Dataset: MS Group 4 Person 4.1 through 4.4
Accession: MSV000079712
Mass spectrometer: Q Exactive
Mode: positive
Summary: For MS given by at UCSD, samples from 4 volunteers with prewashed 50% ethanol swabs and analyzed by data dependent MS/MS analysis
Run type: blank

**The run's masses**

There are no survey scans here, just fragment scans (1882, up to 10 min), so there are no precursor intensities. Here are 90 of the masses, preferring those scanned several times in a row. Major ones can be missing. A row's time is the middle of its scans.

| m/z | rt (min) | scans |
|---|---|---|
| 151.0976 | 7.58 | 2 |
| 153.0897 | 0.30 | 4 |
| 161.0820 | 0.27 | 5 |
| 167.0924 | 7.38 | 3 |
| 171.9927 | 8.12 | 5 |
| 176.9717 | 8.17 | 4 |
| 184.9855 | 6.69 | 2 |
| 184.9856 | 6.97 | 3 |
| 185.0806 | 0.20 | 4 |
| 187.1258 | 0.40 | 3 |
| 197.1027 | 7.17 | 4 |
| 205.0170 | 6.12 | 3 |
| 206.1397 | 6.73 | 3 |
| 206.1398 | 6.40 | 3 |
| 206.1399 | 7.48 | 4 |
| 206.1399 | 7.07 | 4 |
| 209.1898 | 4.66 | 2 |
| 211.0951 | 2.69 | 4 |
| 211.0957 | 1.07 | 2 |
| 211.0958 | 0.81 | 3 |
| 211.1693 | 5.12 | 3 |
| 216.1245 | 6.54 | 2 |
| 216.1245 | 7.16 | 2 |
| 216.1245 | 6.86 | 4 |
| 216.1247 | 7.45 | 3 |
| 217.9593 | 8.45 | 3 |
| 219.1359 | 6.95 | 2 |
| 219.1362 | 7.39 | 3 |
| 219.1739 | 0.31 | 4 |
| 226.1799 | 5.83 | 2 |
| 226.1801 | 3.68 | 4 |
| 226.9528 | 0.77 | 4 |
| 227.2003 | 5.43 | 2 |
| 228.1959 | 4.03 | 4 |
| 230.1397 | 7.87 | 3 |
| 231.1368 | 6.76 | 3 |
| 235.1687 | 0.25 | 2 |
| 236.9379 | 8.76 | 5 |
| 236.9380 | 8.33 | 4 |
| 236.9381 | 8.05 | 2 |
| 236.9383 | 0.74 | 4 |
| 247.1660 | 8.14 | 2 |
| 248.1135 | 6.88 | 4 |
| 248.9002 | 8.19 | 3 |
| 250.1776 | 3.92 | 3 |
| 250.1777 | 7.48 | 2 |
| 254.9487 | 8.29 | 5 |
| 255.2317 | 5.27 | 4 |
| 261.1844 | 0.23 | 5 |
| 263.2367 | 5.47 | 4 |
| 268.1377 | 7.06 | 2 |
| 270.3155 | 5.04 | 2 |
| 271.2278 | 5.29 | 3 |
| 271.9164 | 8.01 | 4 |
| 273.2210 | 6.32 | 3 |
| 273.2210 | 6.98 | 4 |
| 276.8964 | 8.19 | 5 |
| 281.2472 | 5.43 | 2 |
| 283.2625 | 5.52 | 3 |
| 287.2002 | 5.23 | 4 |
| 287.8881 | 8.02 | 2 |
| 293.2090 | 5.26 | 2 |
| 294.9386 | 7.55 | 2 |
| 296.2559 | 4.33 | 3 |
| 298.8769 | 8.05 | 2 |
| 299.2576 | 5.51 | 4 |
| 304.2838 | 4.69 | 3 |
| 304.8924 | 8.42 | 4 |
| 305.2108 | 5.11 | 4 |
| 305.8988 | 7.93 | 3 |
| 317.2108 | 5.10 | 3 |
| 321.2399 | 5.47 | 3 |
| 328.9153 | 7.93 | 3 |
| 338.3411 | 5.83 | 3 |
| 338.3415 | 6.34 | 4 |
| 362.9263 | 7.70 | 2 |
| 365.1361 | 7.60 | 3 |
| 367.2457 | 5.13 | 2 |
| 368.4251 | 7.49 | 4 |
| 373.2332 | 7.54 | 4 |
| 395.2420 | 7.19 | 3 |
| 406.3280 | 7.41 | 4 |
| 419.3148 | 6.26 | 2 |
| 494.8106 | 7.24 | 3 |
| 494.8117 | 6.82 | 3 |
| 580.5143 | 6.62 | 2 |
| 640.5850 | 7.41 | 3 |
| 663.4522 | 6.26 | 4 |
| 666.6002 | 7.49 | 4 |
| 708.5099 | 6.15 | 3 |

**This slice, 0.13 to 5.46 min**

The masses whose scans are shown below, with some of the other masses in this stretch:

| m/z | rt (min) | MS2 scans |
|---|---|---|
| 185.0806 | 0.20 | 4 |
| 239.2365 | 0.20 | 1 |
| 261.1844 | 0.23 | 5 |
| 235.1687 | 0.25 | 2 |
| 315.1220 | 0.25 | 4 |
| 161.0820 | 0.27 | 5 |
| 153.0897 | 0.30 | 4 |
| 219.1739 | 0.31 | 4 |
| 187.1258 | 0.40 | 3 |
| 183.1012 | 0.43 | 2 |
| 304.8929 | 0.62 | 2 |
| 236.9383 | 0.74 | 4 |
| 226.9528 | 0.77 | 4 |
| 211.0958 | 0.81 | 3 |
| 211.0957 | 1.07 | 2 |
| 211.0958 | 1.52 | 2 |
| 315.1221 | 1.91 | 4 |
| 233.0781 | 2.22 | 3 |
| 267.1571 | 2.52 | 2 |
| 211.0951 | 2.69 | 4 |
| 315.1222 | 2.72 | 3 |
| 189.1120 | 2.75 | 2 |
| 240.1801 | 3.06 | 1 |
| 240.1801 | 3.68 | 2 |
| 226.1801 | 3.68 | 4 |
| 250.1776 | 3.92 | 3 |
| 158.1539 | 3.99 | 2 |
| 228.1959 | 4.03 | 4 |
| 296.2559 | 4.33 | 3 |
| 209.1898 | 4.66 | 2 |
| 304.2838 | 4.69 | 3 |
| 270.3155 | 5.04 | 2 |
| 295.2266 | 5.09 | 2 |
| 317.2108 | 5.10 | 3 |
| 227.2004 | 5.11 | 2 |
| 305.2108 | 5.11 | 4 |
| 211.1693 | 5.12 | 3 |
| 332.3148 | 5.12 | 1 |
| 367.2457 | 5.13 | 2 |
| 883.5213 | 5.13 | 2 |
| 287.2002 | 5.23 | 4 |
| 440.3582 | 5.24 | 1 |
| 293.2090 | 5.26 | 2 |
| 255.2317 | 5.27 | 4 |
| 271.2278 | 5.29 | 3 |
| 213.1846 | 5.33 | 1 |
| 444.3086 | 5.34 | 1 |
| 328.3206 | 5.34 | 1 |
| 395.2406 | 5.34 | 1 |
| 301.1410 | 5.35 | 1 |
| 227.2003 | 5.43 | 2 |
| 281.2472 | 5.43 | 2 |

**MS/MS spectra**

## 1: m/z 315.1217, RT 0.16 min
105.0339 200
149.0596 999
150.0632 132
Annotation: [M+H]+ of C18H18O5; probably Diethylene glycol dibenzoate, O=C(OCCOCCOC(=O)c1ccccc1)c1ccccc1 or a near isomer. Estimated probability 0.89.
Peak assignments:
149.0596 C9H9O2+ loss of C9H10O3
105.0339 C7H5O+
Candidates for C18H18O5 [M+H]+, with the chance of each:
Diethylene glycol dibenzoate, O=C(OCCOCCOC(=O)c1ccccc1)c1ccccc1: 42%
none of these: 58%

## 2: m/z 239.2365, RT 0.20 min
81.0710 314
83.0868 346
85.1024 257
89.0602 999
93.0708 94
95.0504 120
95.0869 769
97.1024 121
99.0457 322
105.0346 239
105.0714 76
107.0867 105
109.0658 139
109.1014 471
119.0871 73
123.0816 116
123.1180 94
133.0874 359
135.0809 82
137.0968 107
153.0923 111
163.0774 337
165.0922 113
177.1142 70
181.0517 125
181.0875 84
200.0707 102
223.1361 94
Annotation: Ion formula C16H31O+; adduct and structure open. This scan alone may not settle the call.

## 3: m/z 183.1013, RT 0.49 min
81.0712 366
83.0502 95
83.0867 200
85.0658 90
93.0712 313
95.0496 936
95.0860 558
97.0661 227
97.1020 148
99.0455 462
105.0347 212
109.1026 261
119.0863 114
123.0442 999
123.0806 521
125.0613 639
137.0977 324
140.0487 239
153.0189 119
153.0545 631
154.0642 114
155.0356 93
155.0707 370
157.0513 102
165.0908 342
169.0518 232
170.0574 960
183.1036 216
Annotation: Best ion formula, uncertain: C10H15O3+. The call may need more than this one scan. Estimated probability 0.64.
Peak assignments:
183.1036 C10H15O3+ (precursor)
165.0908 C10H13O2+ loss of H2O
155.0707 C8H11O3+ loss of C2H4
153.0545 C8H9O3+ loss of C2H6
123.0806 C8H11O+ loss of C2H4O2
123.0442 C7H7O2+ loss of C3H8O
119.0863 C9H11+ loss of CH2O2 + H2O
105.0347 C7H5O+
97.1020 C7H13+ loss of C3H2O3
95.0860 C7H11+ loss of C3H4O3
95.0496 C6H7O+ loss of C4H8O2
85.0658 C5H9O+ loss of C5H6O2
83.0867 C6H11+ loss of C4H4O3
83.0502 C5H7O+ loss of C5H8O2

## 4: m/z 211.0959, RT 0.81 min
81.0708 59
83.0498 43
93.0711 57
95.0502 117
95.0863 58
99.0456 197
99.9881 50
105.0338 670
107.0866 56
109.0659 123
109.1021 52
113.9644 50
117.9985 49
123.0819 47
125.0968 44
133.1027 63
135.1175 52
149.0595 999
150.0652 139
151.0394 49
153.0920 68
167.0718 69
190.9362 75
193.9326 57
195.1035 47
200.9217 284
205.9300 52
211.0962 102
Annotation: [M+H]+ of C11H14O4; a weak lead is 2-(2-Hydroxyethoxy)ethyl benzoate, O=C(OCCOCCO)c1ccccc1 or something close to it. Estimated probability 0.52. Class: Benzene and substituted derivatives.
Peak assignments:
211.0962 C11H15O4+ (precursor)
167.0718 C9H11O3+ loss of C2H4O
153.0920 C9H13O2+ loss of C2H2O2
151.0394 C8H7O3+ loss of C3H8O
149.0595 C9H9O2+ loss of C2H6O2
125.0968 C8H13O+ loss of C3H2O3
109.1021 C8H13+ loss of C3H2O4
109.0659 C7H9O+ loss of C4H6O3
107.0866 C8H11+ loss of C3H4O4
105.0338 C7H5O+ loss of C4H10O3
95.0863 C7H11+ loss of C4H4O4
95.0502 C6H7O+ loss of C5H8O3
93.0711 C7H9+ loss of C4H6O4
83.0498 C5H7O+ loss of C6H8O3
81.0708 C6H9+ loss of C5H6O4
Candidates for C11H14O4 [M+H]+, with the chance of each:
2-(2-Hydroxyethoxy)ethyl benzoate, O=C(OCCOCCO)c1ccccc1: 49%
none of these: 51%

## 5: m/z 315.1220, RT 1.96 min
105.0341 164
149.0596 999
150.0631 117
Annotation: [M+H]+ of C18H18O5; probably Diethylene glycol dibenzoate, O=C(OCCOCCOC(=O)c1ccccc1)c1ccccc1 or a near isomer. Estimated probability 0.89.
Peak assignments:
149.0596 C9H9O2+ loss of C9H10O3
105.0341 C7H5O+
Candidates for C18H18O5 [M+H]+, with the chance of each:
Diethylene glycol dibenzoate, O=C(OCCOCCOC(=O)c1ccccc1)c1ccccc1: 42%
none of these: 58%

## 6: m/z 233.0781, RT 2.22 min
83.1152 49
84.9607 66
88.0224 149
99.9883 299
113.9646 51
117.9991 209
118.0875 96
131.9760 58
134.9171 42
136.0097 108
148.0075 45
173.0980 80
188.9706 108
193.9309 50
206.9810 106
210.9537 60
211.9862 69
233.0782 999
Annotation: Reads as inorganic or metal-containing ion. This scan alone may not settle the call. Estimated probability 0.78.

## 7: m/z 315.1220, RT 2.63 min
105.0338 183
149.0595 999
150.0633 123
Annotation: [M+H]+ of C18H18O5; probably Diethylene glycol dibenzoate, O=C(OCCOCCOC(=O)c1ccccc1)c1ccccc1 or a near isomer. Estimated probability 0.89.
Peak assignments:
149.0595 C9H9O2+ loss of C9H10O3
105.0338 C7H5O+
Candidates for C18H18O5 [M+H]+, with the chance of each:
Diethylene glycol dibenzoate, O=C(OCCOCCOC(=O)c1ccccc1)c1ccccc1: 42%
none of these: 58%

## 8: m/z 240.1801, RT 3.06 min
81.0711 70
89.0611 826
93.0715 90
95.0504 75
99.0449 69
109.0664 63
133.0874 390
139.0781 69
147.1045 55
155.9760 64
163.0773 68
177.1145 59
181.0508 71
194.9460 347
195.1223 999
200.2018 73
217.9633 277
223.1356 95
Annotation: C10H26NO5+; most likely C10H22O5 as [M+NH4]+. No structure assigned.

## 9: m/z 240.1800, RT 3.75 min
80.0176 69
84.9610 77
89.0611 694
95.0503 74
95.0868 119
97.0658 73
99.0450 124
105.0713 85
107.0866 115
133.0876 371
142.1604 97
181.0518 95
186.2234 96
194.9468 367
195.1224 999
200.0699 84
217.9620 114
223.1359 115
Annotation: C10H26NO5+; most likely C10H22O5 as [M+NH4]+. No structure assigned.

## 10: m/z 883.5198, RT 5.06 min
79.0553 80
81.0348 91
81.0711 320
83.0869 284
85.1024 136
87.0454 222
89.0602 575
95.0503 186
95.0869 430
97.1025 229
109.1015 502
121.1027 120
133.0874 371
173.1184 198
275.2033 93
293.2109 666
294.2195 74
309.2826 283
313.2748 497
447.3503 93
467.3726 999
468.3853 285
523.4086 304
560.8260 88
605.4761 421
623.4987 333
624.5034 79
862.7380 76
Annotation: Low-mass fragments fit 173.1184 C9H17O3+, 109.1015 C8H13+, 89.0602 C4H9O2+. No formula scored well. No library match.

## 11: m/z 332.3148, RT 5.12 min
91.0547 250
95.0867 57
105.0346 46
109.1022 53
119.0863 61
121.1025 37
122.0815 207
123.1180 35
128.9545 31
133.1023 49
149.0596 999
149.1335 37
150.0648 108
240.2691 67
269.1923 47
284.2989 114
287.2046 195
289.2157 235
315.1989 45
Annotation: Low-mass fragments fit 122.0815 C4H12NO3+, 119.0863 C9H11+, 91.0547 C7H7+. No formula scored well. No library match.

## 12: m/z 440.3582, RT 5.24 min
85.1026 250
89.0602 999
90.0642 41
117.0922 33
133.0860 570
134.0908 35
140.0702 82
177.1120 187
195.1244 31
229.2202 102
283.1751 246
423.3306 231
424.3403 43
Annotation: C22H50NO7+; most likely C22H46O7 as [M+NH4]+. No structure assigned. Estimated probability 0.92. Class: Organooxygen compounds. This scan alone may not settle the call.
Peak assignments:
283.1751 C12H27O7+ loss of C10H23N
177.1120 C8H17O4+
133.0860 C6H13O3+
89.0602 C4H9O2+
Candidates for C22H46O7 [M+NH4]+, with the chance of each:
CCCCCCCCCCOCCOCCOCCOCCOCCOCCO: 39%
none of these: 61%

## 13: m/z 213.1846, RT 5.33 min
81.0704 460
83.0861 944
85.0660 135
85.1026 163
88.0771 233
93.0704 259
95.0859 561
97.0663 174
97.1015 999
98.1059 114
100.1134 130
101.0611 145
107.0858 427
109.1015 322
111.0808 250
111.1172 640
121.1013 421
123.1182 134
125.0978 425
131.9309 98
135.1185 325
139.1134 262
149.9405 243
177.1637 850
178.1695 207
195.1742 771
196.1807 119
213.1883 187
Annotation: [M+H]+ of C13H24O2; a weak lead is delta-Tridecalactone, CCCCCCCCC1CCCC(=O)O1 or something close to it. Estimated probability 0.59. Class: Lactones.
Peak assignments:
195.1742 C13H23O+ loss of H2O
177.1637 C13H21+ loss of 2 H2O
111.1172 C8H15+ loss of C5H10O2
111.0808 C7H11O+ loss of C6H14O
109.1015 C8H13+ loss of C5H12O2
107.0858 C8H11+
97.1015 C7H13+ loss of C6H12O2
95.0859 C7H11+ loss of C6H14O2
93.0704 C7H9+
85.0660 C5H9O+ loss of C8H16O
83.0861 C6H11+ loss of C7H14O2
81.0704 C6H9+ loss of C7H16O2

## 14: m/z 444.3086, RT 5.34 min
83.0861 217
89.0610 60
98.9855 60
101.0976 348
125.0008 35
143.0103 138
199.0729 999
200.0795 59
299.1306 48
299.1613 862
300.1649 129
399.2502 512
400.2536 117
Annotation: C20H47NO7P+; most likely C20H43O7P as [M+NH4]+. No structure assigned. Estimated probability 0.85.
Peak assignments:
399.2502 C18H40O7P+ loss of C2H7N
199.0729 C6H16O5P+
143.0103 C2H8O5P+
83.0861 C6H11+
Candidates for C20H43O7P [M+NH4]+, with the chance of each:
CCCCCCOCCOP(=O)(OCCOCCCC)OCCOCCCC (in silico): 10%
none of these: 90%

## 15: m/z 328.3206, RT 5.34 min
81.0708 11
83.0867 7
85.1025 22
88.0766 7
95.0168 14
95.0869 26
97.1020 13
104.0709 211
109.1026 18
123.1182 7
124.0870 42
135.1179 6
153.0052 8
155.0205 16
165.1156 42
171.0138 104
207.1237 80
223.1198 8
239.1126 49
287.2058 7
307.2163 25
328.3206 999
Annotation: C20H42NO2+; most likely C20H41NO2 as [M+H]+. No structure assigned.

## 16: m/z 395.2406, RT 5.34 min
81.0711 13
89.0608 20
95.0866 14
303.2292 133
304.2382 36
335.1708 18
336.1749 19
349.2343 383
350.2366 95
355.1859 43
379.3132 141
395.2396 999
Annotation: Best ion formula, uncertain: C20H36NaO6+.

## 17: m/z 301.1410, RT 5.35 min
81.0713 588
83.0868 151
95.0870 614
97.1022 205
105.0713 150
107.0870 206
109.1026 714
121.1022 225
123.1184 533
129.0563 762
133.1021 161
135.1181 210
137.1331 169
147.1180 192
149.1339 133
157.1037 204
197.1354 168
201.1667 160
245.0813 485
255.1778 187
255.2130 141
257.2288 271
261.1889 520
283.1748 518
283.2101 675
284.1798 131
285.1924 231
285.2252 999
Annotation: Low-mass fragments fit 137.1331 C10H17+, 133.1021 C10H13+. No formula scored well. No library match.

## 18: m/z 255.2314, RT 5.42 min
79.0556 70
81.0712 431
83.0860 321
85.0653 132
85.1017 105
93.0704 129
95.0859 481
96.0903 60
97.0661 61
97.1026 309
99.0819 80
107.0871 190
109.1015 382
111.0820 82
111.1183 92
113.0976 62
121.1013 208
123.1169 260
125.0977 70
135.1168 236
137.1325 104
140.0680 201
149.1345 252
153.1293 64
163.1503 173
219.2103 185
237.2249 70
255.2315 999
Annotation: Ion formula C16H31O2+; adduct and structure open.

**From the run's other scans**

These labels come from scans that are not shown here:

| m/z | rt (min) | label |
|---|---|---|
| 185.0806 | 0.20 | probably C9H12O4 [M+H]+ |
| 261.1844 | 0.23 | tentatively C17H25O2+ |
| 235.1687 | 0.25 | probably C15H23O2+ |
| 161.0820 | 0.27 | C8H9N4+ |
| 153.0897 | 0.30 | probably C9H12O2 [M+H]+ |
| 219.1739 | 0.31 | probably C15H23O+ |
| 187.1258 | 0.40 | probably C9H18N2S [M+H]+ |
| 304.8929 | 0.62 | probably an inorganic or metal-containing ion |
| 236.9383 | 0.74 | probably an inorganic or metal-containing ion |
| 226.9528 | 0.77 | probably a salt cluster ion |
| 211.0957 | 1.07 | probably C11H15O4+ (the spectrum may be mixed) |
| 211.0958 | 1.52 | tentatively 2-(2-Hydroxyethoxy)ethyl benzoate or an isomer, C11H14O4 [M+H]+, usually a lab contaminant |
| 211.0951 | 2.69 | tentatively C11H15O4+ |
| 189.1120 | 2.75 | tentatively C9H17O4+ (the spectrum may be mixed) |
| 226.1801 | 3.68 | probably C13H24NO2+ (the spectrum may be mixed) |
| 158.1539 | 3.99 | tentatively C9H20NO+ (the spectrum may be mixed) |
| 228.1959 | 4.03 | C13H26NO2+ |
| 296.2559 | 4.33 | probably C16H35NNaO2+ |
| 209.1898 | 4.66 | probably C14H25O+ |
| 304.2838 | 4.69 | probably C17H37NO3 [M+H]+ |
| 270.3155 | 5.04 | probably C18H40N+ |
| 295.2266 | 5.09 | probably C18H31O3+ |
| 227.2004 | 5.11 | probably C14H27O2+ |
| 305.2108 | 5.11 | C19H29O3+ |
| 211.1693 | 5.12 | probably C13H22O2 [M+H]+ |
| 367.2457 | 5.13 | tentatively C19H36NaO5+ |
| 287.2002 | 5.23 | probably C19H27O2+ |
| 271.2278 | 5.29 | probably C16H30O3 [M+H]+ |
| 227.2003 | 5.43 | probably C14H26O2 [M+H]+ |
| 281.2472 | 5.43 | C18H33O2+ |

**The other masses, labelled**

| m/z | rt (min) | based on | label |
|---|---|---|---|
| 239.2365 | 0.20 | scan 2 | probably C16H31O+ |
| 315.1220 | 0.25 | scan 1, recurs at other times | likely Diethylene glycol dibenzoate or an isomer, C18H18O5 [M+H]+, usually a lab contaminant (perhaps background, or a peak's tail) |
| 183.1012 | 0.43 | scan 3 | tentatively C10H15O3+ |
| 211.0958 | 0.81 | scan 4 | tentatively 2-(2-Hydroxyethoxy)ethyl benzoate or an isomer, C11H14O4 [M+H]+, usually a lab contaminant |
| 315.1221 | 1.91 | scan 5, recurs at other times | likely Diethylene glycol dibenzoate or an isomer, C18H18O5 [M+H]+, usually a lab contaminant (perhaps background, or a peak's tail) |
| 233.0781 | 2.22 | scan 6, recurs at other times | probably an inorganic or metal-containing ion (perhaps background, or a peak's tail) |
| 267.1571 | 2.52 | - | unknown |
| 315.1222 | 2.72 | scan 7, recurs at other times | likely Diethylene glycol dibenzoate or an isomer, C18H18O5 [M+H]+, usually a lab contaminant (perhaps background, or a peak's tail) |
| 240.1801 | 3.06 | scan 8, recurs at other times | probably C10H22O5 [M+NH4]+ (perhaps background, or a peak's tail) |
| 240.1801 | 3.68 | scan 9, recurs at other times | probably C10H22O5 [M+NH4]+ (perhaps background, or a peak's tail) |
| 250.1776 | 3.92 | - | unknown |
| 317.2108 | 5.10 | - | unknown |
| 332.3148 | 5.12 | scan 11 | unknown |
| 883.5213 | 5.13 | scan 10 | unknown |
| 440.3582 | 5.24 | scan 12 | probably C22H46O7 [M+NH4]+ |
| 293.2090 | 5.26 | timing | probably [M+Na]+ of the molecule that gives 271.2278 (C16H30O3) |
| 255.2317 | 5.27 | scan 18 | probably C16H31O2+ |
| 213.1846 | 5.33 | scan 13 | tentatively delta-Tridecalactone or an isomer, C13H24O2 [M+H]+ |
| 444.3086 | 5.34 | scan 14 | probably C20H43O7P [M+NH4]+ |
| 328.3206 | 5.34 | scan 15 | probably C20H41NO2 [M+H]+ |
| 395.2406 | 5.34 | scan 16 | tentatively C20H36NaO6+ |
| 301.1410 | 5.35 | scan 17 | unknown |

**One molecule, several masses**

- At 5.29 min, 2 masses probably come from one molecule, C16H30O3: 271.2278 [M+H]+ and 293.2090 [M+Na]+.